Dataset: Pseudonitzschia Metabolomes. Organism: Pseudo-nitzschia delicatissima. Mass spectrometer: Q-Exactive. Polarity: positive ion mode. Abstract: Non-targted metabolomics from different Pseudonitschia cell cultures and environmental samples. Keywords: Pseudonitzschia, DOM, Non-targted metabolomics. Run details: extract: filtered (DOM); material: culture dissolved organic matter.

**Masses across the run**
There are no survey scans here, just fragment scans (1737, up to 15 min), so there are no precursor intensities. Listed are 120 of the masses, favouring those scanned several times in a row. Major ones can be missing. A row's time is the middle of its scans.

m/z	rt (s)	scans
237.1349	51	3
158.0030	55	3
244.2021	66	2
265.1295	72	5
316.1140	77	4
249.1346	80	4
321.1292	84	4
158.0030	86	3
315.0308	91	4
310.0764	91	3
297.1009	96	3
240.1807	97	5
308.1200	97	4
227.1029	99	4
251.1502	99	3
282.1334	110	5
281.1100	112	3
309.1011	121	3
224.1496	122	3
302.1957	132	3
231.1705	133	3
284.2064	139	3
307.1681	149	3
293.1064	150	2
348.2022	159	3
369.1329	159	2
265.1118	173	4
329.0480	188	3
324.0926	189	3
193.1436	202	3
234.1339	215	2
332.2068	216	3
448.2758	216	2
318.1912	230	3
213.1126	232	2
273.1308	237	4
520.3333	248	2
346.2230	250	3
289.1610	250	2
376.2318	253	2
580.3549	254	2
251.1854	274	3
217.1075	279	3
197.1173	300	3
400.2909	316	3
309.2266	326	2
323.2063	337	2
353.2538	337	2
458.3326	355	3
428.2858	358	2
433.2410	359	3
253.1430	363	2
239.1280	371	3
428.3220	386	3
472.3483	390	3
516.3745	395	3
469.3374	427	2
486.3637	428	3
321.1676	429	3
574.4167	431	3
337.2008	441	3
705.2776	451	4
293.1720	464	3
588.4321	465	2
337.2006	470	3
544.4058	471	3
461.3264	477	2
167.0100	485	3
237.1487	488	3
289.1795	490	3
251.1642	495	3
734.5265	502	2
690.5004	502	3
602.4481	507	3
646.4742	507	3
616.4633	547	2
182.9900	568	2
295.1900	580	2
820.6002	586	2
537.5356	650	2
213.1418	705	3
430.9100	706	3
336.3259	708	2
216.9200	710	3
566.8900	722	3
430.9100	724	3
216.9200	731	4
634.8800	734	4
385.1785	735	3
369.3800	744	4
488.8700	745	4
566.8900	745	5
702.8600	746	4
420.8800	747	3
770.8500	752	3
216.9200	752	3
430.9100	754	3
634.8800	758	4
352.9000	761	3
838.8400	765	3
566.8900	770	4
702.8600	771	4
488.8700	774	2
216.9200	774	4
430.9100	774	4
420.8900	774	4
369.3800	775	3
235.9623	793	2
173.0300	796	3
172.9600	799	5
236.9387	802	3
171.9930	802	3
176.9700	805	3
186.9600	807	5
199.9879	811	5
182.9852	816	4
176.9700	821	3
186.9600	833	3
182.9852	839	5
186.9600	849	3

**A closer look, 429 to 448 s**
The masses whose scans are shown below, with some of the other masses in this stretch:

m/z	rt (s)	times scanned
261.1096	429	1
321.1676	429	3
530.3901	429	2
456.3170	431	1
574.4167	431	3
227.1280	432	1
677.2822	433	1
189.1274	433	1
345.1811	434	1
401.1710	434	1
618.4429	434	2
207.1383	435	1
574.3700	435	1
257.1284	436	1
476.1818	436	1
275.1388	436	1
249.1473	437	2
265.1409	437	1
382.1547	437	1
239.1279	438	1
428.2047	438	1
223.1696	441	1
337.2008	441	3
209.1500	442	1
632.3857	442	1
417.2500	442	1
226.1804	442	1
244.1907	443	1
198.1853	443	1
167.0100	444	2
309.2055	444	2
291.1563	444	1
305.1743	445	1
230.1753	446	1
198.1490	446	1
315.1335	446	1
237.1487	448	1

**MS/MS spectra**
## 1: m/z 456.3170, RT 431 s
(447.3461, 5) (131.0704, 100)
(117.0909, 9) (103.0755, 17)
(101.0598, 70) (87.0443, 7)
Ion C21H46NO9+, likely [M+NH4]+ of C21H42O9; structure open.
Peak formulas, by exact mass:
131.0704 C6H11O3+
117.0909 C6H13O2+
103.0755 C5H11O2+
101.0598 C5H9O2+
87.0443 C4H7O2+

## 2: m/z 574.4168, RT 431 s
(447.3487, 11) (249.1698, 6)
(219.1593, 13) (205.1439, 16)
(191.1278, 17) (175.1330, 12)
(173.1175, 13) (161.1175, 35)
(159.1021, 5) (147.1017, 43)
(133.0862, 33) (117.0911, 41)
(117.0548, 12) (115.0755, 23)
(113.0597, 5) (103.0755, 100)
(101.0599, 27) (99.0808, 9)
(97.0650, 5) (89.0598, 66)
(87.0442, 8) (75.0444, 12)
Ion C27H60NO11+, likely [M+NH4]+ of C27H56O11; structure open. Class: Organooxygen compounds.
Peak formulas, by exact mass:
249.1698 C12H25O5+
219.1593 C11H23O4+
205.1439 C10H21O4+
191.1278 C9H19O4+
175.1330 C9H19O3+
173.1175 C9H17O3+
161.1175 C8H17O3+
159.1021 C8H15O3+
147.1017 C7H15O3+
133.0862 C6H13O3+
117.0911 C6H13O2+
117.0548 C5H9O3+
115.0755 C6H11O2+
113.0597 C6H9O2+
103.0755 C5H11O2+
101.0599 C5H9O2+
99.0808 C6H11O+
97.0650 C6H9O+
89.0598 C4H9O2+
87.0442 C4H7O2+
75.0444 C3H7O2+

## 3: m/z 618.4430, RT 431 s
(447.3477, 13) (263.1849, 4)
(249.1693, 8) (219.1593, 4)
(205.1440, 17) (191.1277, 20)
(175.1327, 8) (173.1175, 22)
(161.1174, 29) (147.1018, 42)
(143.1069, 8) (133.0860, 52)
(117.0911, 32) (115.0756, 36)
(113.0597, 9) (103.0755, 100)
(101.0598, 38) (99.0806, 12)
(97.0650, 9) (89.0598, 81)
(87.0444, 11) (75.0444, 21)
Ion C29H64NO12+, likely [M+NH4]+ of C29H60O12; structure open. Class: Organooxygen compounds.
Peak formulas, by exact mass:
249.1693 C12H25O5+
205.1440 C10H21O4+
191.1277 C9H19O4+
175.1327 C9H19O3+
173.1175 C9H17O3+
161.1174 C8H17O3+
147.1018 C7H15O3+
143.1069 C8H15O2+
133.0860 C6H13O3+
117.0911 C6H13O2+
115.0756 C6H11O2+
113.0597 C6H9O2+
103.0755 C5H11O2+
101.0598 C5H9O2+
99.0806 C6H11O+
97.0650 C6H9O+
89.0598 C4H9O2+
87.0444 C4H7O2+
75.0444 C3H7O2+

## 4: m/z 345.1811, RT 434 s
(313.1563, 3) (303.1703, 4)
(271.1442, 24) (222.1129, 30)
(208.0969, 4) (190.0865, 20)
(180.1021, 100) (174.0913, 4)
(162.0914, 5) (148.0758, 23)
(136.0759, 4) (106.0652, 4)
Level 4: C19H24N2O4 | [M+H]+.
Peak formulas, by exact mass:
271.1442 C16H19N2O2+ (loss of C3H6O2)
222.1129 C12H16NO3+ (loss of C7H9NO)
190.0865 C11H12NO2+ (loss of C8H13NO2)
180.1021 C10H14NO2+ (loss of C9H11NO2)
162.0914 C10H12NO+ (loss of C9H13NO3)
148.0758 C9H10NO+ (loss of C10H15NO3)
106.0652 C7H8N+

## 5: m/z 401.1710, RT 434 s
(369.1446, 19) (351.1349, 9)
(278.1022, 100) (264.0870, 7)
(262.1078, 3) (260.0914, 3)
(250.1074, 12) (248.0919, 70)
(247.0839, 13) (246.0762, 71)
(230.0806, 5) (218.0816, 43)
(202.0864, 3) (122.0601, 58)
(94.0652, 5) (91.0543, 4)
Ion C21H25N2O6+, likely [M+H]+ of C21H24N2O6; structure open.
Peak formulas, by exact mass:
369.1446 C20H21N2O5+ (loss of CH4O)
351.1349 C20H19N2O4+
278.1022 C14H16NO5+ (loss of C7H9NO)
264.0870 C13H14NO5+ (loss of C8H11NO)
250.1074 C13H16NO4+ (loss of C8H9NO2)
248.0919 C13H14NO4+ (loss of C8H11NO2)
247.0839 C13H13NO4+•
246.0762 C13H12NO4+ (loss of C8H13NO2)
230.0806 C13H12NO3+ (loss of C8H13NO3)
218.0816 C12H12NO3+ (loss of C9H13NO3)
122.0601 C7H8NO+
94.0652 C6H8N+

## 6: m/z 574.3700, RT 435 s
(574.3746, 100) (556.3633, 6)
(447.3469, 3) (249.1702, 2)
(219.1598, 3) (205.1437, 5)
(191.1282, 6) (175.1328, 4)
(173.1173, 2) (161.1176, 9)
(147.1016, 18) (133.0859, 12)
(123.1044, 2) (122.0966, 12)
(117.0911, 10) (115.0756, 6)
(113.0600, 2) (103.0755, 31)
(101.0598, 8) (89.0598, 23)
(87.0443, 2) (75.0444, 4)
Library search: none. Tentative formulas, best first: C31H53NNaO7+, score 0.27; C28H52N3O9+, score 0.19. Small ions: 161.1176 C8H17O3+, 147.1016 C7H15O3+, 133.0859 C6H13O3+, 122.0966 C8H12N+, 117.0911 C6H13O2+, 115.0756 C6H11O2+, 113.0600 C6H9O2+, 103.0755 C5H11O2+, 101.0598 C5H9O2+, 89.0598 C4H9O2+, 87.0443 C4H7O2+, 75.0444 C3H7O2+. Often a marker: 133.0859 (polyethylene glycol unit), 89.0598 (polyethylene glycol unit); isomers are possible.

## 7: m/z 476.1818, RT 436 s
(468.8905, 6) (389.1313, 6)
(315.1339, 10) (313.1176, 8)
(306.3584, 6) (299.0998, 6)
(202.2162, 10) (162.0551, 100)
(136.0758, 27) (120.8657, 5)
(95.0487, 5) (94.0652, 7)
Best ion formula, uncertain: C26H26N3O6+.
Peak formulas, by exact mass:
315.1339 C17H19N2O4+ (loss of C9H7NO2)
313.1176 C17H17N2O4+ (loss of C9H9NO2)
162.0551 C9H8NO2+
136.0758 C8H10NO+
95.0487 C6H7O+
94.0652 C6H8N+

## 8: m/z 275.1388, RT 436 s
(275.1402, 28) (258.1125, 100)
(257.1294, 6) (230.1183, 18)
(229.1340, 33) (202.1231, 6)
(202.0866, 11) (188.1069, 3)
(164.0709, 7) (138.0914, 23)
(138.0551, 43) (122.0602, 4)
Ion formula C15H19N2O3+; adduct and structure open.
Peak formulas, by exact mass:
275.1402 C15H19N2O3+ (precursor)
258.1125 C15H16NO3+ (loss of NH3)
257.1294 C15H17N2O2+ (loss of H2O)
230.1183 C14H16NO2+ (loss of CH3NO)
229.1340 C14H17N2O+ (loss of CH2O2)
202.1231 C13H16NO+ (loss of C2H3NO2)
202.0866 C12H12NO2+ (loss of C3H7NO)
164.0709 C9H10NO2+ (loss of C6H9NO)
138.0914 C8H12NO+ (loss of C7H7NO2)
138.0551 C7H8NO2+ (loss of C8H11NO)

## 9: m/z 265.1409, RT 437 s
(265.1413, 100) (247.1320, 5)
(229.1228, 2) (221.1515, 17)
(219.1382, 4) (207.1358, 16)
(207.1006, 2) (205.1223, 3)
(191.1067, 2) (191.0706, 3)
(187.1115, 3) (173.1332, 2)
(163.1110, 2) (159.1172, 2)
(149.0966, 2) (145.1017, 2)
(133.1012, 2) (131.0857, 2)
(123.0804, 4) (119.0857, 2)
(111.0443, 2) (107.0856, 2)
Ion C13H22NaO4+, likely [M+Na]+ of C13H22O4; structure open. This scan alone may not settle the call.
Peak formulas, by exact mass:
265.1413 C13H22NaO4+ (precursor)
221.1515 C12H22NaO2+ (loss of CO2)
207.1358 C11H20NaO2+ (loss of C2H2O2)
205.1223 C13H17O2+
191.1067 C12H15O2+
187.1115 C13H15O+
173.1332 C13H17+
163.1110 C11H15O+
159.1172 C12H15+
149.0966 C10H13O+
145.1017 C11H13+
133.1012 C10H13+
131.0857 C10H11+
123.0804 C8H11O+ (loss of C5H11NaO3)
119.0857 C9H11+
111.0443 C6H7O2+ (loss of C7H15NaO2)
107.0856 C8H11+ (loss of C5H11NaO4)

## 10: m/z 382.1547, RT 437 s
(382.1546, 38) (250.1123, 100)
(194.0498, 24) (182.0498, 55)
Likely CSc1nc(NCC=C(C)C)c2ncn(C3OC(CO)C(O)C3O)c2n1 (C16H23N5O4S, [M+H]+).
Possible structures for C16H23N5O4S [M+H]+ (probability):
CSc1nc(NCC=C(C)C)c2ncn(C3OC(CO)C(O)C3O)c2n1 (0.77)
other (0.23)
Peak formulas, by exact mass:
382.1546 C16H24N5O4S+ (precursor)
250.1123 C11H16N5S+ (loss of C5H8O4)
194.0498 C7H8N5S+ (loss of C9H16O4)
182.0498 C6H8N5S+

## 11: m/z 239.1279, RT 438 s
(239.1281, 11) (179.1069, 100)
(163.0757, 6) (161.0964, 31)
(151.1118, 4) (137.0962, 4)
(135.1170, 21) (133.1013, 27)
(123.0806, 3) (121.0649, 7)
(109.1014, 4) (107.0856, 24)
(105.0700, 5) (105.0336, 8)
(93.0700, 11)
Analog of Loliolide (CC1(C)CC(O)CC2(C)OC(=O)C=C12); mass difference +42.0106, +C2H2O. 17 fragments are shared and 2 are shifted. Ion C13H19O4+, neutral C13H18O4. Suggests an acetyl group added.
Peak formulas, by exact mass:
239.1281 C13H19O4+ (precursor)
179.1069 C11H15O2+ (loss of C2H4O2)
163.0757 C10H11O2+ (loss of C3H8O2)
161.0964 C11H13O+ (loss of C2H6O3)
151.1118 C10H15O+ (loss of C3H4O3)
137.0962 C9H13O+ (loss of C4H6O3)
135.1170 C10H15+ (loss of C3H4O4)
133.1013 C10H13+ (loss of C3H6O4)
123.0806 C8H11O+ (loss of C5H8O3)
121.0649 C8H9O+ (loss of C5H10O3)
109.1014 C8H13+ (loss of C5H6O4)
107.0856 C8H11+ (loss of C5H8O4)
105.0700 C8H9+ (loss of C5H10O4)
93.0700 C7H9+ (loss of C6H10O4)

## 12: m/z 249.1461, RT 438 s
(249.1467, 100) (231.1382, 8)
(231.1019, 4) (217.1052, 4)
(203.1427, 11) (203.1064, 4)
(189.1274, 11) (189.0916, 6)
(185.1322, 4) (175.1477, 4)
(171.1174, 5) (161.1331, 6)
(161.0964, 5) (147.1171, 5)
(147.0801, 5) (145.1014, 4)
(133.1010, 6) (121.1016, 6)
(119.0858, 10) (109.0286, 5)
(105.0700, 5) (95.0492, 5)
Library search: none. No confident formula. Small ions: 121.1016 C9H13+, 95.0492 C6H7O+.

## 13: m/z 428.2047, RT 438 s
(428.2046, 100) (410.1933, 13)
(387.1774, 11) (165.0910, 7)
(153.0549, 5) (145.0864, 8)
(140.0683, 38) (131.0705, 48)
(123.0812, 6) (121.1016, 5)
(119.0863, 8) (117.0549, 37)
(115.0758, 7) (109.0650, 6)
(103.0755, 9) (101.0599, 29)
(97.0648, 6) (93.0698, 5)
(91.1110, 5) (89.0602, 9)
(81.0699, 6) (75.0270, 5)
Ion C22H31NNaO6+, likely [M+Na]+ of C22H31NO6; structure open. This scan alone may not settle the call.
Peak formulas, by exact mass:
428.2046 C22H31NNaO6+ (precursor)
410.1933 C22H29NNaO5+ (loss of H2O)
387.1774 C20H28NaO6+ (loss of C2H3N)
165.0910 C10H13O2+
153.0549 C8H9O3+
145.0864 C7H13O3+
140.0683 C5H11NNaO2+
131.0705 C6H11O3+
123.0812 C8H11O+
121.1016 C9H13+
119.0863 C9H11+
117.0549 C5H9O3+
115.0758 C6H11O2+
109.0650 C7H9O+
103.0755 C5H11O2+
101.0599 C5H9O2+
97.0648 C6H9O+
93.0698 C7H9+
81.0699 C6H9+

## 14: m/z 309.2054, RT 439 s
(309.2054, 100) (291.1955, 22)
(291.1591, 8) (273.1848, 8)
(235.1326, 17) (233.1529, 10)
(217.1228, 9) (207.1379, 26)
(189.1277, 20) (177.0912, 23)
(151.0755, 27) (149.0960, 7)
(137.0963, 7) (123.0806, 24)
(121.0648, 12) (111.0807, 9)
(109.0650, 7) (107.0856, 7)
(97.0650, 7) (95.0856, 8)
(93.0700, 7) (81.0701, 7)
Best ion formula, uncertain: C18H29O4+. This scan alone may not settle the call.
Peak formulas, by exact mass:
309.2054 C18H29O4+ (precursor)
291.1955 C18H27O3+ (loss of H2O)
273.1848 C18H25O2+ (loss of 2 H2O)
235.1326 C14H19O3+ (loss of C4H10O)
233.1529 C15H21O2+ (loss of C3H8O2)
207.1379 C13H19O2+ (loss of C5H10O2)
189.1277 C13H17O+ (loss of C5H12O3)
177.0912 C11H13O2+ (loss of C7H16O2)
151.0755 C9H11O2+ (loss of C9H18O2)
149.0960 C10H13O+ (loss of C8H16O3)
137.0963 C9H13O+ (loss of C9H16O3)
123.0806 C8H11O+ (loss of C10H18O3)
121.0648 C8H9O+ (loss of C10H20O3)
111.0807 C7H11O+ (loss of C11H18O3)
109.0650 C7H9O+
107.0856 C8H11+
97.0650 C6H9O+
95.0856 C7H11+
93.0700 C7H9+
81.0701 C6H9+

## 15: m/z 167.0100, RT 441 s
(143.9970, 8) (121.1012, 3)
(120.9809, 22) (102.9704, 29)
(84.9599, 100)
Likely calcium adduct ion: CaC3H8N2O2Na+.

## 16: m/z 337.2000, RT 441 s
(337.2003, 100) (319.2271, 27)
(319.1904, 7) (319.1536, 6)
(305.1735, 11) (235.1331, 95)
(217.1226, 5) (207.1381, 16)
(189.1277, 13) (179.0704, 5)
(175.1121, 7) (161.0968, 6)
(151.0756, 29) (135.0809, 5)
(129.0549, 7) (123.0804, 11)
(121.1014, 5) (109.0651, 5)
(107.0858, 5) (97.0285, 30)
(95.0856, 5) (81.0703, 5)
Ion C19H29O5+, likely [M+H]+ of C19H28O5; structure open.
Peak formulas, by exact mass:
337.2003 C19H29O5+ (precursor)
319.1904 C19H27O4+ (loss of H2O)
235.1331 C14H19O3+ (loss of C5H10O2)
217.1226 C14H17O2+ (loss of C5H12O3)
207.1381 C13H19O2+ (loss of C6H10O3)
189.1277 C13H17O+ (loss of C6H12O4)
179.0704 C10H11O3+ (loss of C9H18O2)
175.1121 C12H15O+ (loss of C7H14O4)
161.0968 C11H13O+ (loss of C8H16O4)
151.0756 C9H11O2+ (loss of C10H18O3)
135.0809 C9H11O+
129.0549 C6H9O3+
123.0804 C8H11O+
121.1014 C9H13+
109.0651 C7H9O+
107.0858 C8H11+
97.0285 C5H5O2+
95.0856 C7H11+
81.0703 C6H9+

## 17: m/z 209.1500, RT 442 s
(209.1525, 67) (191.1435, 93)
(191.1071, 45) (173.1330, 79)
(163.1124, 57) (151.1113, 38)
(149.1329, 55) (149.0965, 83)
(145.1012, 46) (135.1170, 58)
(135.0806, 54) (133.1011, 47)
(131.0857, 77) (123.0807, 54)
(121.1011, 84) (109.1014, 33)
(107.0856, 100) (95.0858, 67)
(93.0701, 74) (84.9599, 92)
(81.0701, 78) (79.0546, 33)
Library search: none. No confident formula.

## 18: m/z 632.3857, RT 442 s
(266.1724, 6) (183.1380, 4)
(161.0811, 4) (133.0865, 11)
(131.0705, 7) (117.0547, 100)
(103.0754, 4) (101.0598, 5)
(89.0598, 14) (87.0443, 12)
Ion C28H58NO14+, likely [M+NH4]+ of C28H54O14; structure open.
Possible structures for C28H54O14 [M+NH4]+ (probability):
COC(=O)COCCOCCOCCOCCOCCOCCOCCOCCOCCOCCOC1CCCCO1 (0.26)
COC(=O)COCCOCCOCCOCCOCCOCCOCCOCCOCCOCCC(=O)OC(C)(C)C (0.08)
O=C(O)CCOCCOCCOCCOCCOCCOCCOCCOCCOCCOCCOC1CCCCO1 (0.06)
CC(C)(C)OC(=O)CCOCCOCCOCCOCCOCCOCCOCCOCCOCCOCCC(=O)O (0.04)
other (0.56)
Peak formulas, by exact mass:
183.1380 C11H19O2+
133.0865 C6H13O3+
131.0705 C6H11O3+
117.0547 C5H9O3+
103.0754 C5H11O2+
101.0598 C5H9O2+
89.0598 C4H9O2+
87.0443 C4H7O2+

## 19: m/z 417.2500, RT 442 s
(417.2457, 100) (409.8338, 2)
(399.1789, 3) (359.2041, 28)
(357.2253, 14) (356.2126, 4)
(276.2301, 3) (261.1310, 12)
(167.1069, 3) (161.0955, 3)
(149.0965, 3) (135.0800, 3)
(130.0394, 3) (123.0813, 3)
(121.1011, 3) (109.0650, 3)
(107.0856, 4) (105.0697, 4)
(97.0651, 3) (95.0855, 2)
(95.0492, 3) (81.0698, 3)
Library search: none. No confident formula. Small ions: 149.0965 C10H13O+, 123.0813 C8H11O+, 121.1011 C9H13+, 109.0650 C7H9O+, 107.0856 C8H11+, 105.0697 C8H9+, 97.0651 C6H9O+, 95.0855 C7H11+, 95.0492 C6H7O+, 81.0698 C6H9+.

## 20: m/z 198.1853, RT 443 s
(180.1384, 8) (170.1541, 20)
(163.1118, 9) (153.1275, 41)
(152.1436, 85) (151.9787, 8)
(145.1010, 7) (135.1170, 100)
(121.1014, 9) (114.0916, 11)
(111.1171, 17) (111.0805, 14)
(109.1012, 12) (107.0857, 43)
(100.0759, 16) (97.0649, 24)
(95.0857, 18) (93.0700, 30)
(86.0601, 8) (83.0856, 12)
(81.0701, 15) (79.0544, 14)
Ion C12H24NO+, likely [M+H]+ of C12H23NO; structure open.
Peak formulas, by exact mass:
170.1541 C10H20NO+ (loss of C2H4)
153.1275 C10H17O+ (loss of C2H7N)
152.1436 C10H18N+ (loss of C2H6O)
135.1170 C10H15+
121.1014 C9H13+
114.0916 C6H12NO+ (loss of C6H12)
111.1171 C8H15+ (loss of C4H9NO)
111.0805 C7H11O+ (loss of C5H13N)
109.1012 C8H13+ (loss of C4H11NO)
107.0857 C8H11+
100.0759 C5H10NO+ (loss of C7H14)
97.0649 C6H9O+ (loss of C6H15N)
95.0857 C7H11+ (loss of C5H13NO)
93.0700 C7H9+
86.0601 C4H8NO+ (loss of C8H16)
83.0856 C6H11+ (loss of C6H13NO)
81.0701 C6H9+ (loss of C6H15NO)
79.0544 C6H7+

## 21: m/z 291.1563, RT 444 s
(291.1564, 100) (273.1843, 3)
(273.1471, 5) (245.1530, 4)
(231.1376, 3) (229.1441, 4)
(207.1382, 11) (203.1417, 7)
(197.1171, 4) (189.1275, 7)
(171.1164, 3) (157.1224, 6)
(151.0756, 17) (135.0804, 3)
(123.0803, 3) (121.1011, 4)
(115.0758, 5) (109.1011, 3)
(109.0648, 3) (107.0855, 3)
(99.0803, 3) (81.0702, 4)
Ion C15H24NaO4+, likely [M+Na]+ of C15H24O4; structure open.
Peak formulas, by exact mass:
291.1564 C15H24NaO4+ (precursor)
273.1471 C15H22NaO3+ (loss of H2O)
231.1376 C15H19O2+
229.1441 C12H21O4+ (loss of C3H3Na)
207.1382 C13H19O2+ (loss of C2H5NaO2)
203.1417 C12H20NaO+ (loss of C3H4O3)
197.1171 C11H17O3+ (loss of C4H7NaO)
189.1275 C13H17O+
171.1164 C13H15+
157.1224 C9H17O2+ (loss of C6H7NaO2)
151.0756 C9H11O2+ (loss of C6H13NaO2)
135.0804 C9H11O+ (loss of C6H13NaO3)
123.0803 C8H11O+ (loss of C7H13NaO3)
121.1011 C9H13+ (loss of C6H11NaO4)
115.0758 C6H11O2+ (loss of C9H13NaO2)
109.1011 C8H13+ (loss of C7H11NaO4)
109.0648 C7H9O+ (loss of C8H15NaO3)
107.0855 C8H11+ (loss of C7H13NaO4)
99.0803 C6H11O+ (loss of C9H13NaO3)
81.0702 C6H9+

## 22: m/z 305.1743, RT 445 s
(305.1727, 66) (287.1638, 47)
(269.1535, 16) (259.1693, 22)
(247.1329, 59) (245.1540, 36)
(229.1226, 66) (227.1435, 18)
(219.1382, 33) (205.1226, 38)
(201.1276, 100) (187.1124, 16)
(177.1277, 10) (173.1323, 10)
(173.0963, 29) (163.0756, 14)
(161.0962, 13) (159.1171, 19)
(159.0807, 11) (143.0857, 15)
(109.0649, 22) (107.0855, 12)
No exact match. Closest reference: Dihydroartemisinin, CC1CCC2C(C)C(O)OC3OC4(C)CCC1C32OO4 ([M+H-2H2O]+ 249.1485), shifted by +56.0262 (+C3H4O). 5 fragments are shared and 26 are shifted. That gives C18H25O4+. The scaffold is a hypothesis.
Peak formulas, by exact mass:
305.1727 C18H25O4+ (precursor)
287.1638 C18H23O3+ (loss of H2O)
269.1535 C18H21O2+ (loss of 2 H2O)
259.1693 C17H23O2+ (loss of CH2O2)
247.1329 C15H19O3+ (loss of C3H6O)
245.1540 C16H21O2+ (loss of C2H4O2)
229.1226 C15H17O2+ (loss of C3H8O2)
227.1435 C16H19O+ (loss of C2H6O3)
219.1382 C14H19O2+ (loss of C4H6O2)
205.1226 C13H17O2+ (loss of C5H8O2)
201.1276 C14H17O+ (loss of C4H8O3)
187.1124 C13H15O+ (loss of C5H10O3)
177.1277 C12H17O+ (loss of C6H8O3)
173.0963 C12H13O+ (loss of C6H12O3)
161.0962 C11H13O+ (loss of C7H12O3)
143.0857 C11H11+ (loss of C7H14O4)
109.0649 C7H9O+ (loss of C11H16O3)
107.0855 C8H11+ (loss of C10H14O4)

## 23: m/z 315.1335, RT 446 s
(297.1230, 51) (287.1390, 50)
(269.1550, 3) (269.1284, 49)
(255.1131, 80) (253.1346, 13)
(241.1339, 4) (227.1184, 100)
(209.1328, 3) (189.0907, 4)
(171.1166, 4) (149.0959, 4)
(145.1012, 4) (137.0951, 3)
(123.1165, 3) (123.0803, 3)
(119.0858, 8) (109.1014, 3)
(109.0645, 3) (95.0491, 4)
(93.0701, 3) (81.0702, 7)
Best ion formula, uncertain: C17H19N2O4+.
Peak formulas, by exact mass:
297.1230 C17H17N2O3+ (loss of H2O)
287.1390 C16H19N2O3+ (loss of CO)
269.1284 C16H17N2O2+ (loss of CH2O2)
255.1131 C15H15N2O2+ (loss of C2H4O2)
253.1346 C16H17N2O+ (loss of CH2O3)
241.1339 C15H17N2O+ (loss of C2H2O3)
227.1184 C14H15N2O+ (loss of C3H4O3)
189.0907 C12H13O2+ (loss of C5H6N2O2)
119.0858 C9H11+ (loss of C8H8N2O4)
95.0491 C6H7O+
81.0702 C6H9+

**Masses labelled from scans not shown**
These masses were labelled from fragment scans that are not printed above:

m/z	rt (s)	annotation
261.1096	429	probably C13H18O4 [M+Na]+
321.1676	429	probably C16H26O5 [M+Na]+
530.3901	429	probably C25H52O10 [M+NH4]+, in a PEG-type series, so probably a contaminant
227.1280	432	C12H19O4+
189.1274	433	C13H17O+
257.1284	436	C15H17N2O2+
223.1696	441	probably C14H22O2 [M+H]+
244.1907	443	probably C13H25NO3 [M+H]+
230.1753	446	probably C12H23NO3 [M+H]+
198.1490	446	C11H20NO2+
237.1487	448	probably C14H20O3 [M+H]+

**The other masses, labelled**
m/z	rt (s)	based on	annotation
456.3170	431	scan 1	probably C21H42O9 [M+NH4]+
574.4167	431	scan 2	probably C27H56O11 [M+NH4]+, in a PEG-type series, so probably a contaminant
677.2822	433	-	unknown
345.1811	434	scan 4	probably C19H24N2O4 [M+H]+
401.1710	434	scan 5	probably C21H24N2O6 [M+H]+
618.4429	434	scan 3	probably C29H60O12 [M+NH4]+, in a PEG-type series, so probably a contaminant
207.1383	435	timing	probably [M+H-2H2O]+ of the molecule that gives 265.1409 (C13H22O4)
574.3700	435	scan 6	unknown
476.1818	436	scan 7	tentatively C26H26N3O6+
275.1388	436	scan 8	C15H19N2O3+
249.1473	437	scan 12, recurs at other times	unknown (perhaps background, or a peak's tail)
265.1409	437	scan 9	probably C13H22O4 [M+Na]+
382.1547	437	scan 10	likely CSc1nc(NCC=C(C)C)c2ncn(C3OC(CO)C(O)C3O)c2n1, C16H23N5O4S [M+H]+
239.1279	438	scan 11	C13H19O4+
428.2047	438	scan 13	probably C22H31NO6 [M+Na]+
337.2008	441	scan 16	probably C19H28O5 [M+H]+
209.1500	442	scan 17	unknown
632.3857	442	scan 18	probably C28H54O14 [M+NH4]+
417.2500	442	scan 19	unknown
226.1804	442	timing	probably [M+H-H2O]+ of the molecule that gives 244.1907 (C13H25NO3)
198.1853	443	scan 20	probably C12H23NO [M+H]+
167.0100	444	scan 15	probably a calcium adduct ion
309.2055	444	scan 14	tentatively C18H29O4+
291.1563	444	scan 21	probably C15H24O4 [M+Na]+
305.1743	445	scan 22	C18H25O4+
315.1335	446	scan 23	tentatively C17H19N2O4+

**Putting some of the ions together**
- At 437 s, 2 masses probably come from one molecule, C13H22O4: 265.1409 [M+Na]+ and 207.1383 [M+H-2H2O]+.
- At 443 s, 2 masses probably come from one molecule, C13H25NO3: 244.1907 [M+H]+ and 226.1804 [M+H-H2O]+.